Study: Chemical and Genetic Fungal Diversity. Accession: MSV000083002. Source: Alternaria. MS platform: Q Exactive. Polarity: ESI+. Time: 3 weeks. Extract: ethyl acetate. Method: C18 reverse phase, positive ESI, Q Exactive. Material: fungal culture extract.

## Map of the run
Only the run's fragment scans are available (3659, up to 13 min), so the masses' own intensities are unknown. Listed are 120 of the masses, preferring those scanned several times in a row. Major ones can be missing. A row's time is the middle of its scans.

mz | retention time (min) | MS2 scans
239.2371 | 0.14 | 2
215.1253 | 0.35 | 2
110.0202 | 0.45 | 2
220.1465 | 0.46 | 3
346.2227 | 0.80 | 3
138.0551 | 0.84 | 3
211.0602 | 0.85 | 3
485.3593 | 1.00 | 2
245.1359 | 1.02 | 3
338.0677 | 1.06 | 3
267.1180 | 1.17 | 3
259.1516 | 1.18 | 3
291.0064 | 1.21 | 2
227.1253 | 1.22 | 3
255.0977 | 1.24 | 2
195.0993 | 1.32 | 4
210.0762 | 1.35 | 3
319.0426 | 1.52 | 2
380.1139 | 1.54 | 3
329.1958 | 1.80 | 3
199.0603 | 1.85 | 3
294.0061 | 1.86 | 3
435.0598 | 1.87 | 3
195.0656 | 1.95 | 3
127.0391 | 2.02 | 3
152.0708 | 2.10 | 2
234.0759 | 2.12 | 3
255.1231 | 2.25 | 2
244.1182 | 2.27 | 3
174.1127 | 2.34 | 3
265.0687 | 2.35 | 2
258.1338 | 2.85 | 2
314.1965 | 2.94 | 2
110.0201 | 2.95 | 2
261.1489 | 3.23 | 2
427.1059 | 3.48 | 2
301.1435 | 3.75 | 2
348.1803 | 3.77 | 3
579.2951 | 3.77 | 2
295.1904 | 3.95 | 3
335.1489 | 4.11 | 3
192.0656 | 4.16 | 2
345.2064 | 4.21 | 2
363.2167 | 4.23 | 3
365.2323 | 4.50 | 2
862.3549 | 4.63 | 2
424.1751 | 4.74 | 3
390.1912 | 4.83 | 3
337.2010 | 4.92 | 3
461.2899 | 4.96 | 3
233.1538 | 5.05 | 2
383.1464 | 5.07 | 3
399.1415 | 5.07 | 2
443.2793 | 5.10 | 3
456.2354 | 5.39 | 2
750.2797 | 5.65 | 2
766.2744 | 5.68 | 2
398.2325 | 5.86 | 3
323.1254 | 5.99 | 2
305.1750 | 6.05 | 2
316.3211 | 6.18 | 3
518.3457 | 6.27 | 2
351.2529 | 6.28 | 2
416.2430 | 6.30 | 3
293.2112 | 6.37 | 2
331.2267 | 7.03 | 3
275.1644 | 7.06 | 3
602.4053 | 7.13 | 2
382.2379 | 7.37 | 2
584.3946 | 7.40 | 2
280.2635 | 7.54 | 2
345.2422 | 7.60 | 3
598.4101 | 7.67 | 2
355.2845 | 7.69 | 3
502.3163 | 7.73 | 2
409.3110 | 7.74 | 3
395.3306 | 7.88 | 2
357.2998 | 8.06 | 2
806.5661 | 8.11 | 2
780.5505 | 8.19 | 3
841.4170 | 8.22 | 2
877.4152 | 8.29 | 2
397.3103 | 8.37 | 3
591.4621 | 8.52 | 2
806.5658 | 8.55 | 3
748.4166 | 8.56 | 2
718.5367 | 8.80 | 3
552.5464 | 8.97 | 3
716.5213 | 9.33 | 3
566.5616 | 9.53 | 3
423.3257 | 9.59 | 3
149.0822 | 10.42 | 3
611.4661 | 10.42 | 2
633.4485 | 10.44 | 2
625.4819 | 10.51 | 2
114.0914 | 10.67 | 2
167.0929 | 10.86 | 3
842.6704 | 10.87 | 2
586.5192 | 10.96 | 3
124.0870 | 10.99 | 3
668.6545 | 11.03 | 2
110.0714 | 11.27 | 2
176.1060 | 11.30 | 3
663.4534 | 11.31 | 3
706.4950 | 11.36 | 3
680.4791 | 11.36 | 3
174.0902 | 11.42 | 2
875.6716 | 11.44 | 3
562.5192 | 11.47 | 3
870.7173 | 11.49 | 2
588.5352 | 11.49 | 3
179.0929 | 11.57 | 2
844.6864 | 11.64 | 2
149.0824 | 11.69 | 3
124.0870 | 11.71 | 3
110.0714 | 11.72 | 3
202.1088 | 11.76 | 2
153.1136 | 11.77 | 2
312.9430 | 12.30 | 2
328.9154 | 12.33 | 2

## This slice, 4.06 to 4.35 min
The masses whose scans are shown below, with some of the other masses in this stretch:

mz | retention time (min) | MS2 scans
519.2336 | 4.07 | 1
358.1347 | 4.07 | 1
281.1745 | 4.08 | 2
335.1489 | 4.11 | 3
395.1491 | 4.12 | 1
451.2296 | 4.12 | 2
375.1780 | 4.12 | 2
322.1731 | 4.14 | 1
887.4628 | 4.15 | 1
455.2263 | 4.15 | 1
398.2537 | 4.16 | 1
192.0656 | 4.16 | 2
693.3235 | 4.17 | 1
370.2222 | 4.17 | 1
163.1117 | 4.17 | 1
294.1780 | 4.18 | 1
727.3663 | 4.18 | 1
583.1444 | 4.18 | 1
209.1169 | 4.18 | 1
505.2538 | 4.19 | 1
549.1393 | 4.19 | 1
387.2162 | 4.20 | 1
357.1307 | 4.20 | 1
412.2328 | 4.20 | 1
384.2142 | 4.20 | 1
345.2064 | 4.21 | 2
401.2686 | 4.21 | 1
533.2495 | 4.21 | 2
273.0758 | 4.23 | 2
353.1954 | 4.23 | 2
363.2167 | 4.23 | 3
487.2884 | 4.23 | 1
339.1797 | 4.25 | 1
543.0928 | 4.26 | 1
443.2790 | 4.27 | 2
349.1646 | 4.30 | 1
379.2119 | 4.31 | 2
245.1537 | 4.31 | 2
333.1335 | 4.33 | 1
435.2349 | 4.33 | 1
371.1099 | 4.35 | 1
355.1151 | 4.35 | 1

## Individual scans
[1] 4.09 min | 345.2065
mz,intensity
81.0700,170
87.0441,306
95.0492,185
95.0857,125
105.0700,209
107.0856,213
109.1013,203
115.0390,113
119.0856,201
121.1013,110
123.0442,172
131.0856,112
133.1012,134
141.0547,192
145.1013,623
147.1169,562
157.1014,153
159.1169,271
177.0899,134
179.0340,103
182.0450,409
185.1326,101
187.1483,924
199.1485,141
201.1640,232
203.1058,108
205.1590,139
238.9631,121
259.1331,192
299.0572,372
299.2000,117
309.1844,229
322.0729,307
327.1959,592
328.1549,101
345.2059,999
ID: The ion is C21H29O4+.
Fragment ions: m/z 345.2059 C21H29O4+ (precursor); m/z 327.1959 C21H27O3+; m/z 309.1844 C21H25O2+; m/z 299.2000 C20H27O2+; m/z 259.1331 C16H19O3+; m/z 205.1590 C14H21O+; m/z 203.1058 C13H15O2+; m/z 201.1640 C15H21+; m/z 199.1485 C15H19+; m/z 187.1483 C14H19+; m/z 185.1326 C14H17+; m/z 179.0340 C9H7O4+; m/z 159.1169 C12H15+; m/z 157.1014 C12H13+; m/z 147.1169 C11H15+; m/z 145.1013 C11H13+; m/z 141.0547 C7H9O3+; m/z 133.1012 C10H13+; m/z 131.0856 C10H11+; m/z 123.0442 C7H7O2+; m/z 121.1013 C9H13+; m/z 119.0856 C9H11+; m/z 115.0390 C5H7O3+; m/z 109.1013 C8H13+; m/z 107.0856 C8H11+; m/z 105.0700 C8H9+; m/z 95.0857 C7H11+; m/z 95.0492 C6H7O+; m/z 87.0441 C4H7O2+; m/z 81.0700 C6H9+

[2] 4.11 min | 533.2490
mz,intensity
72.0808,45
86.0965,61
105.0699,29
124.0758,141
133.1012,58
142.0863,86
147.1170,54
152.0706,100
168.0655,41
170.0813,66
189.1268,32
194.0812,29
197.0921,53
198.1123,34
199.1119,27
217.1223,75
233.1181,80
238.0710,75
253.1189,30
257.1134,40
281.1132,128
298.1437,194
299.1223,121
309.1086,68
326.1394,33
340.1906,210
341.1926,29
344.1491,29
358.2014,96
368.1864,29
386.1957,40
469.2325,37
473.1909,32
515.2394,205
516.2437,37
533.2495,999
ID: Ion C27H37N2O9+, likely [M+H]+ of C27H36N2O9; structure open. This scan alone may not settle the call.
Fragment ions: m/z 533.2495 C27H37N2O9+ (precursor); m/z 515.2394 C27H35N2O8+; m/z 473.1909 C24H29N2O8+; m/z 469.2325 C26H33N2O6+; m/z 386.1957 C22H28NO5+; m/z 368.1864 C22H26NO4+; m/z 358.2014 C21H28NO4+; m/z 344.1491 C19H22NO5+; m/z 340.1906 C21H26NO3+; m/z 326.1394 C19H20NO4+; m/z 309.1086 C14H17N2O6+; m/z 298.1437 C18H20NO3+; m/z 281.1132 C13H17N2O5+; m/z 257.1134 C11H17N2O5+; m/z 253.1189 C12H17N2O4+; m/z 238.0710 C11H12NO5+; m/z 233.1181 C14H17O3+; m/z 217.1223 C14H17O2+; m/z 199.1119 C14H15O+; m/z 198.1123 C10H16NO3+; m/z 197.0921 C9H13N2O3+; m/z 194.0812 C10H12NO3+; m/z 189.1268 C13H17O+; m/z 170.0813 C8H12NO3+; m/z 168.0655 C8H10NO3+; m/z 152.0706 C8H10NO2+; m/z 147.1170 C11H15+; m/z 142.0863 C7H12NO2+; m/z 133.1012 C10H13+; m/z 124.0758 C7H10NO+; m/z 105.0699 C8H9+; m/z 86.0965 C5H12N+; m/z 72.0808 C4H10N+

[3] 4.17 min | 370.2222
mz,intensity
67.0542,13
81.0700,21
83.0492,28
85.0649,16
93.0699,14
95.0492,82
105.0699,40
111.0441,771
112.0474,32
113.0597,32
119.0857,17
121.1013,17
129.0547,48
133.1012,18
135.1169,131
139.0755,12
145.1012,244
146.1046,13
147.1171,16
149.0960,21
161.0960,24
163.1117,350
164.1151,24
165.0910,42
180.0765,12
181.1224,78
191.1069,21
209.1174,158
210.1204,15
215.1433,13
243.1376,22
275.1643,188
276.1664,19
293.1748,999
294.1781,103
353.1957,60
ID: The ion is C19H32NO6+.
Fragment ions: m/z 353.1957 C19H29O6+; m/z 293.1748 C17H25O4+; m/z 275.1643 C17H23O3+; m/z 209.1174 C12H17O3+; m/z 181.1224 C11H17O2+; m/z 165.0910 C10H13O2+; m/z 163.1117 C11H15O+; m/z 145.1012 C11H13+; m/z 135.1169 C10H15+; m/z 129.0547 C6H9O3+; m/z 111.0441 C6H7O2+; m/z 105.0699 C8H9+; m/z 95.0492 C6H7O+

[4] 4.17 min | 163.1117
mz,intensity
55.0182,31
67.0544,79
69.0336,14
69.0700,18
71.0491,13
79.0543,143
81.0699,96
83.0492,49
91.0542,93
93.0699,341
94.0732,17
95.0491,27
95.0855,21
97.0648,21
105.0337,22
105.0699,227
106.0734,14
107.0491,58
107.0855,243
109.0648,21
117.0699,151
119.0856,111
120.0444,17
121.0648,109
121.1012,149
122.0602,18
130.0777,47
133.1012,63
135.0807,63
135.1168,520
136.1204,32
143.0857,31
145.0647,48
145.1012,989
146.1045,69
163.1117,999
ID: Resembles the [M+H-H2O]+ spectrum of 3-(2-methylpropyl)-3a,4,5,6-tetrahydro-2-benzofuran-1(3h)-one (CC(C)CC1OC(=O)C2=CCCCC21, m/z 177.1274); the precursor differs by -CH2. Ion formula C11H15O+. Treat the relationship as a lead only.
Fragment ions: m/z 163.1117 C11H15O+ (precursor); m/z 145.1012 C11H13+; m/z 135.1168 C10H15+; m/z 135.0807 C9H11O+; m/z 133.1012 C10H13+; m/z 121.1012 C9H13+; m/z 121.0648 C8H9O+; m/z 119.0856 C9H11+; m/z 117.0699 C9H9+; m/z 109.0648 C7H9O+; m/z 107.0855 C8H11+; m/z 107.0491 C7H7O+; m/z 105.0699 C8H9+; m/z 97.0648 C6H9O+; m/z 95.0855 C7H11+; m/z 95.0491 C6H7O+; m/z 93.0699 C7H9+; m/z 91.0542 C7H7+; m/z 83.0492 C5H7O+; m/z 81.0699 C6H9+; m/z 79.0543 C6H7+; m/z 69.0700 C5H9+; m/z 69.0336 C4H5O+; m/z 67.0544 C5H7+; m/z 55.0182 C3H3O+

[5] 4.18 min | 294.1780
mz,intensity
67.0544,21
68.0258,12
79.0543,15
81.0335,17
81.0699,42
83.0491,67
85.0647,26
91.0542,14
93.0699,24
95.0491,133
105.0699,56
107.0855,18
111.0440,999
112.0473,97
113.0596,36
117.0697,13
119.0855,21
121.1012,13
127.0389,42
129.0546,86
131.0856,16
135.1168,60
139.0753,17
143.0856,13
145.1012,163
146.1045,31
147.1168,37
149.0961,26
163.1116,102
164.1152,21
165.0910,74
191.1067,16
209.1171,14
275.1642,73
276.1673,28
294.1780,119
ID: Fragments with one fitting formula: 135.1168 C10H15+, 129.0546 C6H9O3+, 111.0440 C6H7O2+, 95.0491 C6H7O+, 83.0491 C5H7O+.

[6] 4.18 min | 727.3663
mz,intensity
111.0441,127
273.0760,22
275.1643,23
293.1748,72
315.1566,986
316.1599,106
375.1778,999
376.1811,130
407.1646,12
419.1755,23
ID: The ion is C38H56NaO12+.
Fragment ions: m/z 375.1778 C19H28NaO6+; m/z 315.1566 C17H24NaO4+; m/z 293.1748 C17H25O4+; m/z 111.0441 C6H7O2+

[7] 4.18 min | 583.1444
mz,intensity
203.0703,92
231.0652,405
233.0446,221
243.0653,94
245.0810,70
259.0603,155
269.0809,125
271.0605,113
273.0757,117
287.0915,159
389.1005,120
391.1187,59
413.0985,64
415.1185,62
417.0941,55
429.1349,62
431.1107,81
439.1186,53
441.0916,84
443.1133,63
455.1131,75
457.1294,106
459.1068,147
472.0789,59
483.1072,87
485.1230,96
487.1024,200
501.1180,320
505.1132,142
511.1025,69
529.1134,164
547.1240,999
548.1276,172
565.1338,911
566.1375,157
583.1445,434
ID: The ion is C29H27O13+.
Fragment ions: m/z 583.1445 C29H27O13+ (precursor); m/z 565.1338 C29H25O12+; m/z 547.1240 C29H23O11+; m/z 529.1134 C29H21O10+; m/z 511.1025 C29H19O9+; m/z 505.1132 C27H21O10+; m/z 501.1180 C28H21O9+; m/z 487.1024 C27H19O9+; m/z 485.1230 C28H21O8+; m/z 483.1072 C28H19O8+; m/z 459.1068 C26H19O8+; m/z 457.1294 C27H21O7+; m/z 455.1131 C27H19O7+; m/z 443.1133 C26H19O7+; m/z 439.1186 C27H19O6+; m/z 429.1349 C26H21O6+; m/z 415.1185 C25H19O6+; m/z 391.1187 C23H19O6+; m/z 287.0915 C16H15O5+; m/z 273.0757 C15H13O5+; m/z 271.0605 C15H11O5+; m/z 269.0809 C16H13O4+; m/z 259.0603 C14H11O5+; m/z 245.0810 C14H13O4+; m/z 243.0653 C14H11O4+; m/z 233.0446 C12H9O5+; m/z 231.0652 C13H11O4+; m/z 203.0703 C12H11O3+

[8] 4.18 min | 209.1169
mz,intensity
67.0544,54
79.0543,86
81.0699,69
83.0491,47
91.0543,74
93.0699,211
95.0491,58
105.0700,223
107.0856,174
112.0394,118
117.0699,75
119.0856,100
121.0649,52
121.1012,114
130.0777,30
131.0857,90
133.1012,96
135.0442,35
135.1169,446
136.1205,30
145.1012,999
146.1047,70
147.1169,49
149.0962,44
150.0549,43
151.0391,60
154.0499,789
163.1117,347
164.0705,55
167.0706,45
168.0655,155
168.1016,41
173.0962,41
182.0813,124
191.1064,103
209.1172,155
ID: Ion C12H17O3+, likely [M+H]+ of C12H16O3; structure open.
Ranked candidates for C12H16O3 [M+H]+: Coronafacic acid, CCC1C=C(C(=O)O)C2CCC(=O)C2C1: 7%; O=C1OCC2C(=O)C3CCCCC3CC12: 6%; CC12CCC=C3C(O)CCC(OC1=O)C32: 4%; other: 83%
Fragment ions: m/z 209.1172 C12H17O3+ (precursor); m/z 191.1064 C12H15O2+; m/z 173.0962 C12H13O+; m/z 167.0706 C9H11O3+; m/z 163.1117 C11H15O+; m/z 151.0391 C8H7O3+; m/z 149.0962 C10H13O+; m/z 147.1169 C11H15+; m/z 145.1012 C11H13+; m/z 135.1169 C10H15+; m/z 133.1012 C10H13+; m/z 131.0857 C10H11+; m/z 121.1012 C9H13+; m/z 121.0649 C8H9O+; m/z 119.0856 C9H11+; m/z 117.0699 C9H9+; m/z 107.0856 C8H11+; m/z 105.0700 C8H9+; m/z 95.0491 C6H7O+; m/z 93.0699 C7H9+; m/z 91.0543 C7H7+; m/z 83.0491 C5H7O+; m/z 81.0699 C6H9+; m/z 79.0543 C6H7+; m/z 67.0544 C5H7+

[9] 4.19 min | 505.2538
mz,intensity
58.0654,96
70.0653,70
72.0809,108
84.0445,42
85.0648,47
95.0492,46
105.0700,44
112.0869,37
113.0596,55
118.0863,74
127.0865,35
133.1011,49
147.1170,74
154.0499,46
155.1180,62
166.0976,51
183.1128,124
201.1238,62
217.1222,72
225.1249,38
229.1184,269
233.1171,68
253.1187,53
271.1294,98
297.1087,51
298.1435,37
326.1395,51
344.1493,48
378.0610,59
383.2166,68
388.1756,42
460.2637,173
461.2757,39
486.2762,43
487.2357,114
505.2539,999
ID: Tentative composition C26H37N2O8+. This scan alone may not settle the call.
Fragment ions: m/z 505.2539 C26H37N2O8+ (precursor); m/z 388.1756 C21H26NO6+; m/z 383.2166 C19H31N2O6+; m/z 344.1493 C19H22NO5+; m/z 326.1395 C19H20NO4+; m/z 298.1435 C18H20NO3+; m/z 297.1087 C13H17N2O6+; m/z 271.1294 C12H19N2O5+; m/z 253.1187 C12H17N2O4+; m/z 233.1171 C14H17O3+; m/z 229.1184 C10H17N2O4+; m/z 217.1222 C14H17O2+; m/z 201.1238 C9H17N2O3+; m/z 183.1128 C9H15N2O2+; m/z 155.1180 C8H15N2O+; m/z 154.0499 C7H8NO3+; m/z 147.1170 C11H15+; m/z 133.1011 C10H13+; m/z 127.0865 C6H11N2O+; m/z 118.0863 C5H12NO2+; m/z 113.0596 C6H9O2+; m/z 105.0700 C8H9+; m/z 95.0492 C6H7O+; m/z 85.0648 C5H9O+; m/z 84.0445 C4H6NO+; m/z 72.0809 C4H10N+; m/z 70.0653 C4H8N+; m/z 58.0654 C3H8N+

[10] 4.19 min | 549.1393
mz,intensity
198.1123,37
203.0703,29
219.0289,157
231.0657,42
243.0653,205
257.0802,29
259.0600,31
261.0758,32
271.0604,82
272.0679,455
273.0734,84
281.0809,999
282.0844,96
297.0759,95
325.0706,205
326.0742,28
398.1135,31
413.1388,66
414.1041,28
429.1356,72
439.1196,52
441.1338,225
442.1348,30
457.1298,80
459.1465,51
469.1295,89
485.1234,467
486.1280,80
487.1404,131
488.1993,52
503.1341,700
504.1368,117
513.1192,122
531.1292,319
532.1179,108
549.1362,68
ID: Ion C29H25O11+, likely [M+H]+ of C29H24O11; structure open.
Fragment ions: m/z 549.1362 C29H25O11+ (precursor); m/z 531.1292 C29H23O10+; m/z 513.1192 C29H21O9+; m/z 503.1341 C28H23O9+; m/z 487.1404 C28H23O8+; m/z 485.1234 C28H21O8+; m/z 469.1295 C28H21O7+; m/z 457.1298 C27H21O7+; m/z 441.1338 C27H21O6+; m/z 413.1388 C26H21O5+; m/z 325.0706 C18H13O6+; m/z 297.0759 C17H13O5+; m/z 281.0809 C17H13O4+; m/z 272.0679 C15H12O5+•; m/z 271.0604 C15H11O5+; m/z 243.0653 C14H11O4+; m/z 231.0657 C13H11O4+; m/z 219.0289 C11H7O5+

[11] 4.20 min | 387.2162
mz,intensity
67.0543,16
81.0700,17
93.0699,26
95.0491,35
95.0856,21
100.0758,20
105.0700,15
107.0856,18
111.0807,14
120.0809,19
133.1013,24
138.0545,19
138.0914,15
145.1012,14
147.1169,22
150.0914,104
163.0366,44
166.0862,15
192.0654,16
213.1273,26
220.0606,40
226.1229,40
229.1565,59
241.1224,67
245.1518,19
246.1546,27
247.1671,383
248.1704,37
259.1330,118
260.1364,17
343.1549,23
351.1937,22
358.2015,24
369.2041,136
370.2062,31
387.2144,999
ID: Ion C21H32NaO5+, likely [M+Na]+ of C21H32O5; structure open. Likely class: Prenol lipids.
Fragment ions: m/z 387.2144 C21H32NaO5+ (precursor); m/z 369.2041 C21H30NaO4+; m/z 259.1330 C16H19O3+; m/z 247.1671 C14H24NaO2+; m/z 245.1518 C14H22NaO2+; m/z 229.1565 C14H22NaO+; m/z 213.1273 C15H17O+; m/z 163.0366 C7H8NaO3+; m/z 147.1169 C11H15+; m/z 133.1013 C10H13+; m/z 107.0856 C8H11+; m/z 105.0700 C8H9+; m/z 95.0856 C7H11+; m/z 95.0491 C6H7O+; m/z 93.0699 C7H9+; m/z 81.0700 C6H9+; m/z 67.0543 C5H7+

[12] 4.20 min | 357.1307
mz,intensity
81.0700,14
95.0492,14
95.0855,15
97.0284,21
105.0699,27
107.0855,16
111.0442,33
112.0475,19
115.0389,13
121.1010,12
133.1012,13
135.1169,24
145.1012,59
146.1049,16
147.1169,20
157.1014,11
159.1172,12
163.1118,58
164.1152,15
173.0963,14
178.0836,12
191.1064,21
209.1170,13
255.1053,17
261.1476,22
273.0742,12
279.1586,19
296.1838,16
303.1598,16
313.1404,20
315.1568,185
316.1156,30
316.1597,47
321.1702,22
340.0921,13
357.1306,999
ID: Tentative composition C18H22NaO6+.

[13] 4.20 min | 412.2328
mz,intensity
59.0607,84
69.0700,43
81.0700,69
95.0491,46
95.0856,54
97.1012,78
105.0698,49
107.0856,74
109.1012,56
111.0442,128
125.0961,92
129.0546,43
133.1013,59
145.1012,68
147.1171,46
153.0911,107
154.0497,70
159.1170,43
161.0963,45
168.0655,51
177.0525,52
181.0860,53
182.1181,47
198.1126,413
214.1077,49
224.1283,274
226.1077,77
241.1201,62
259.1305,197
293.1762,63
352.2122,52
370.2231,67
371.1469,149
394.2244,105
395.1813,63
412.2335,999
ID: The ion is C21H34NO7+.
Fragment ions: m/z 412.2335 C21H34NO7+ (precursor); m/z 370.2231 C19H32NO6+; m/z 352.2122 C19H30NO5+; m/z 226.1077 C11H16NO4+; m/z 224.1283 C12H18NO3+; m/z 214.1077 C10H16NO4+; m/z 198.1126 C10H16NO3+; m/z 182.1181 C10H16NO2+; m/z 181.0860 C10H13O3+; m/z 168.0655 C8H10NO3+; m/z 161.0963 C11H13O+; m/z 159.1170 C12H15+; m/z 154.0497 C7H8NO3+; m/z 153.0911 C9H13O2+; m/z 147.1171 C11H15+; m/z 145.1012 C11H13+; m/z 133.1013 C10H13+; m/z 129.0546 C6H9O3+; m/z 125.0961 C8H13O+; m/z 111.0442 C6H7O2+; m/z 109.1012 C8H13+; m/z 107.0856 C8H11+; m/z 105.0698 C8H9+; m/z 97.1012 C7H13+; m/z 95.0856 C7H11+; m/z 95.0491 C6H7O+; m/z 81.0700 C6H9+; m/z 69.0700 C5H9+

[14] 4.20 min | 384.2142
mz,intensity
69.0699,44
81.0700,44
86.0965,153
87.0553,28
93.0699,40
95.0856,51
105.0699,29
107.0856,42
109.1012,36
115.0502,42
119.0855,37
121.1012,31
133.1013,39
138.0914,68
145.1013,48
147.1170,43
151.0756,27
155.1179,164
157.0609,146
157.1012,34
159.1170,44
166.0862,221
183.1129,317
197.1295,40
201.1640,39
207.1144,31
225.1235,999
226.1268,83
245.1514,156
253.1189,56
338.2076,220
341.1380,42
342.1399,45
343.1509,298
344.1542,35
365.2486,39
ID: Fragments with one fitting formula: 157.0609 C6H9N2O3+, 155.1179 C8H15N2O+, 138.0914 C8H12NO+, 95.0856 C7H11+, 86.0965 C5H12N+.

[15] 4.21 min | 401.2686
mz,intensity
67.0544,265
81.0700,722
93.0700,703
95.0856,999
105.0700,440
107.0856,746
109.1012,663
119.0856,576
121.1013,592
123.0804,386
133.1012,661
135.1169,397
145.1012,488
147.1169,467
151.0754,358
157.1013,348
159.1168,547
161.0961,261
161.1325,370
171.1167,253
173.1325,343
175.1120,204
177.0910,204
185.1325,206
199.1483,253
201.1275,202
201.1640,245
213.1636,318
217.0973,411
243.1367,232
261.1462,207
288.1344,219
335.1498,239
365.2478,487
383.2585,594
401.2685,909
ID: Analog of terpestacin (CC1=CCC2(C)C(=O)C(=O)C(=C(C)CO)C2CCC(C)C(O)CCC(C)=CCC1); mass difference -2.0157, -H2. Formula C25H36O4, [M+H]+. Likely change: two fewer hydrogens (one more ring or double bond). Treat the relationship as a lead only.
Fragment ions: m/z 401.2685 C25H37O4+ (precursor); m/z 383.2585 C25H35O3+; m/z 365.2478 C25H33O2+; m/z 201.1275 C14H17O+; m/z 199.1483 C15H19+; m/z 185.1325 C14H17+; m/z 177.0910 C11H13O2+; m/z 175.1120 C12H15O+; m/z 173.1325 C13H17+; m/z 171.1167 C13H15+; m/z 161.1325 C12H17+; m/z 161.0961 C11H13O+; m/z 159.1168 C12H15+; m/z 157.1013 C12H13+; m/z 151.0754 C9H11O2+; m/z 147.1169 C11H15+; m/z 145.1012 C11H13+; m/z 135.1169 C10H15+; m/z 133.1012 C10H13+; m/z 123.0804 C8H11O+; m/z 121.1013 C9H13+; m/z 119.0856 C9H11+; m/z 109.1012 C8H13+; m/z 107.0856 C8H11+; m/z 105.0700 C8H9+; m/z 95.0856 C7H11+; m/z 93.0700 C7H9+; m/z 81.0700 C6H9+

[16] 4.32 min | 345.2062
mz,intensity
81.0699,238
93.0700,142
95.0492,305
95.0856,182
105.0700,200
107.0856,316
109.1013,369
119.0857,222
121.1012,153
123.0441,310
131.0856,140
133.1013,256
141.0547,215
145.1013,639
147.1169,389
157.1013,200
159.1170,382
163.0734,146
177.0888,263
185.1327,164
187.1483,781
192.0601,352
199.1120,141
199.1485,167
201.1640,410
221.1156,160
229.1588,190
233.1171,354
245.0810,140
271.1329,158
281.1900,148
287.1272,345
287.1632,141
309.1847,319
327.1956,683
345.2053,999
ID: The ion is C21H29O4+.
Fragment ions: m/z 345.2053 C21H29O4+ (precursor); m/z 327.1956 C21H27O3+; m/z 309.1847 C21H25O2+; m/z 287.1272 C17H19O4+; m/z 281.1900 C20H25O+; m/z 271.1329 C17H19O3+; m/z 245.0810 C14H13O4+; m/z 233.1171 C14H17O3+; m/z 229.1588 C16H21O+; m/z 201.1640 C15H21+; m/z 199.1485 C15H19+; m/z 199.1120 C14H15O+; m/z 187.1483 C14H19+; m/z 185.1327 C14H17+; m/z 159.1170 C12H15+; m/z 157.1013 C12H13+; m/z 147.1169 C11H15+; m/z 145.1013 C11H13+; m/z 141.0547 C7H9O3+; m/z 133.1013 C10H13+; m/z 131.0856 C10H11+; m/z 123.0441 C7H7O2+; m/z 121.1012 C9H13+; m/z 119.0857 C9H11+; m/z 109.1013 C8H13+; m/z 107.0856 C8H11+; m/z 105.0700 C8H9+; m/z 95.0856 C7H11+; m/z 95.0492 C6H7O+; m/z 93.0700 C7H9+; m/z 81.0699 C6H9+

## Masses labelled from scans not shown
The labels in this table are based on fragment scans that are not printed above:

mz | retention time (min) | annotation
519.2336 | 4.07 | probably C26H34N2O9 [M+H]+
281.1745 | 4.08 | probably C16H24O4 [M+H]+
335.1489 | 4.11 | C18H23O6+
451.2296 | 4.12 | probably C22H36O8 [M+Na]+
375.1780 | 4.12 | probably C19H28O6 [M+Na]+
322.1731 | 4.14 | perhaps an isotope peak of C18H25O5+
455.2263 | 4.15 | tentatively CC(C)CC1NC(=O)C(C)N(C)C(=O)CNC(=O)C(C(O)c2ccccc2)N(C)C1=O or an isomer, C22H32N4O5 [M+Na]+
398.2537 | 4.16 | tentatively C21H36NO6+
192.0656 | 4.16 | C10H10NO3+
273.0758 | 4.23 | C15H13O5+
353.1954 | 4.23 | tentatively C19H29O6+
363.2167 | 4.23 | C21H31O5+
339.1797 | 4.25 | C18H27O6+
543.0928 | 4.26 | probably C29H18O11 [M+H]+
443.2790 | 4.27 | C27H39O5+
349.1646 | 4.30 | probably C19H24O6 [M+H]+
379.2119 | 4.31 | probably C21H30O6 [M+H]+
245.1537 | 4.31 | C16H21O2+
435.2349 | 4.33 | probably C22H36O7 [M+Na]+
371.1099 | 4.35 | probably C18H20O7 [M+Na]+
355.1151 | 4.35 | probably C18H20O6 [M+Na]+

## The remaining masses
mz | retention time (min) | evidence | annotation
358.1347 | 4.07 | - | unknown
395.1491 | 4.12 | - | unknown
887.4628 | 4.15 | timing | probably [2M+Na]+ of the molecule that gives 455.2263 (C22H32N4O5)
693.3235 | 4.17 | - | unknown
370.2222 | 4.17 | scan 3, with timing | probably [M+NH4]+ of the molecule that gives 375.1780 (C19H28O6)
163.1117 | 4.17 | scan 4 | C11H15O+
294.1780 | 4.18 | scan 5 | unknown
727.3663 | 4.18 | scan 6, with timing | probably [2M+Na]+ of the molecule that gives 375.1780 (C19H28O6)
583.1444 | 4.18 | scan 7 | C29H27O13+
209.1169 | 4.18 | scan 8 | probably C12H16O3 [M+H]+
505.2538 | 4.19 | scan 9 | tentatively C26H37N2O8+
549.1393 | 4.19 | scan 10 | probably C29H24O11 [M+H]+
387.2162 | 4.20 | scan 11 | probably C21H32O5 [M+Na]+
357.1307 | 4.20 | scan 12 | tentatively C18H22NaO6+
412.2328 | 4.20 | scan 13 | C21H34NO7+
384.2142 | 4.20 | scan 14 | unknown
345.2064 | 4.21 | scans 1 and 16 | C21H29O4+
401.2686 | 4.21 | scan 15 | probably C25H36O4 [M+H]+
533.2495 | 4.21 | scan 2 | probably C27H36N2O9 [M+H]+
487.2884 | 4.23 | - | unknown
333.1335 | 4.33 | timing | probably [M+H]+ of the molecule that gives 355.1151 (C18H20O6)

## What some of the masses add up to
- At 4.12 min, 3 masses probably come from one molecule, C19H28O6: 375.1780 [M+Na]+, 370.2222 [M+NH4]+ and 727.3663 [2M+Na]+.
- At 4.15 min, 2 masses probably come from one molecule, tentatively CC(C)CC1NC(=O)C(C)N(C)C(=O)CNC(=O)C(C(O)c2ccccc2)N(C)C1=O or an isomer (C22H32N4O5): 455.2263 [M+Na]+ and 887.4628 [2M+Na]+.
- At 4.35 min, 2 masses probably come from one molecule, C18H20O6: 355.1151 [M+Na]+ and 333.1335 [M+H]+.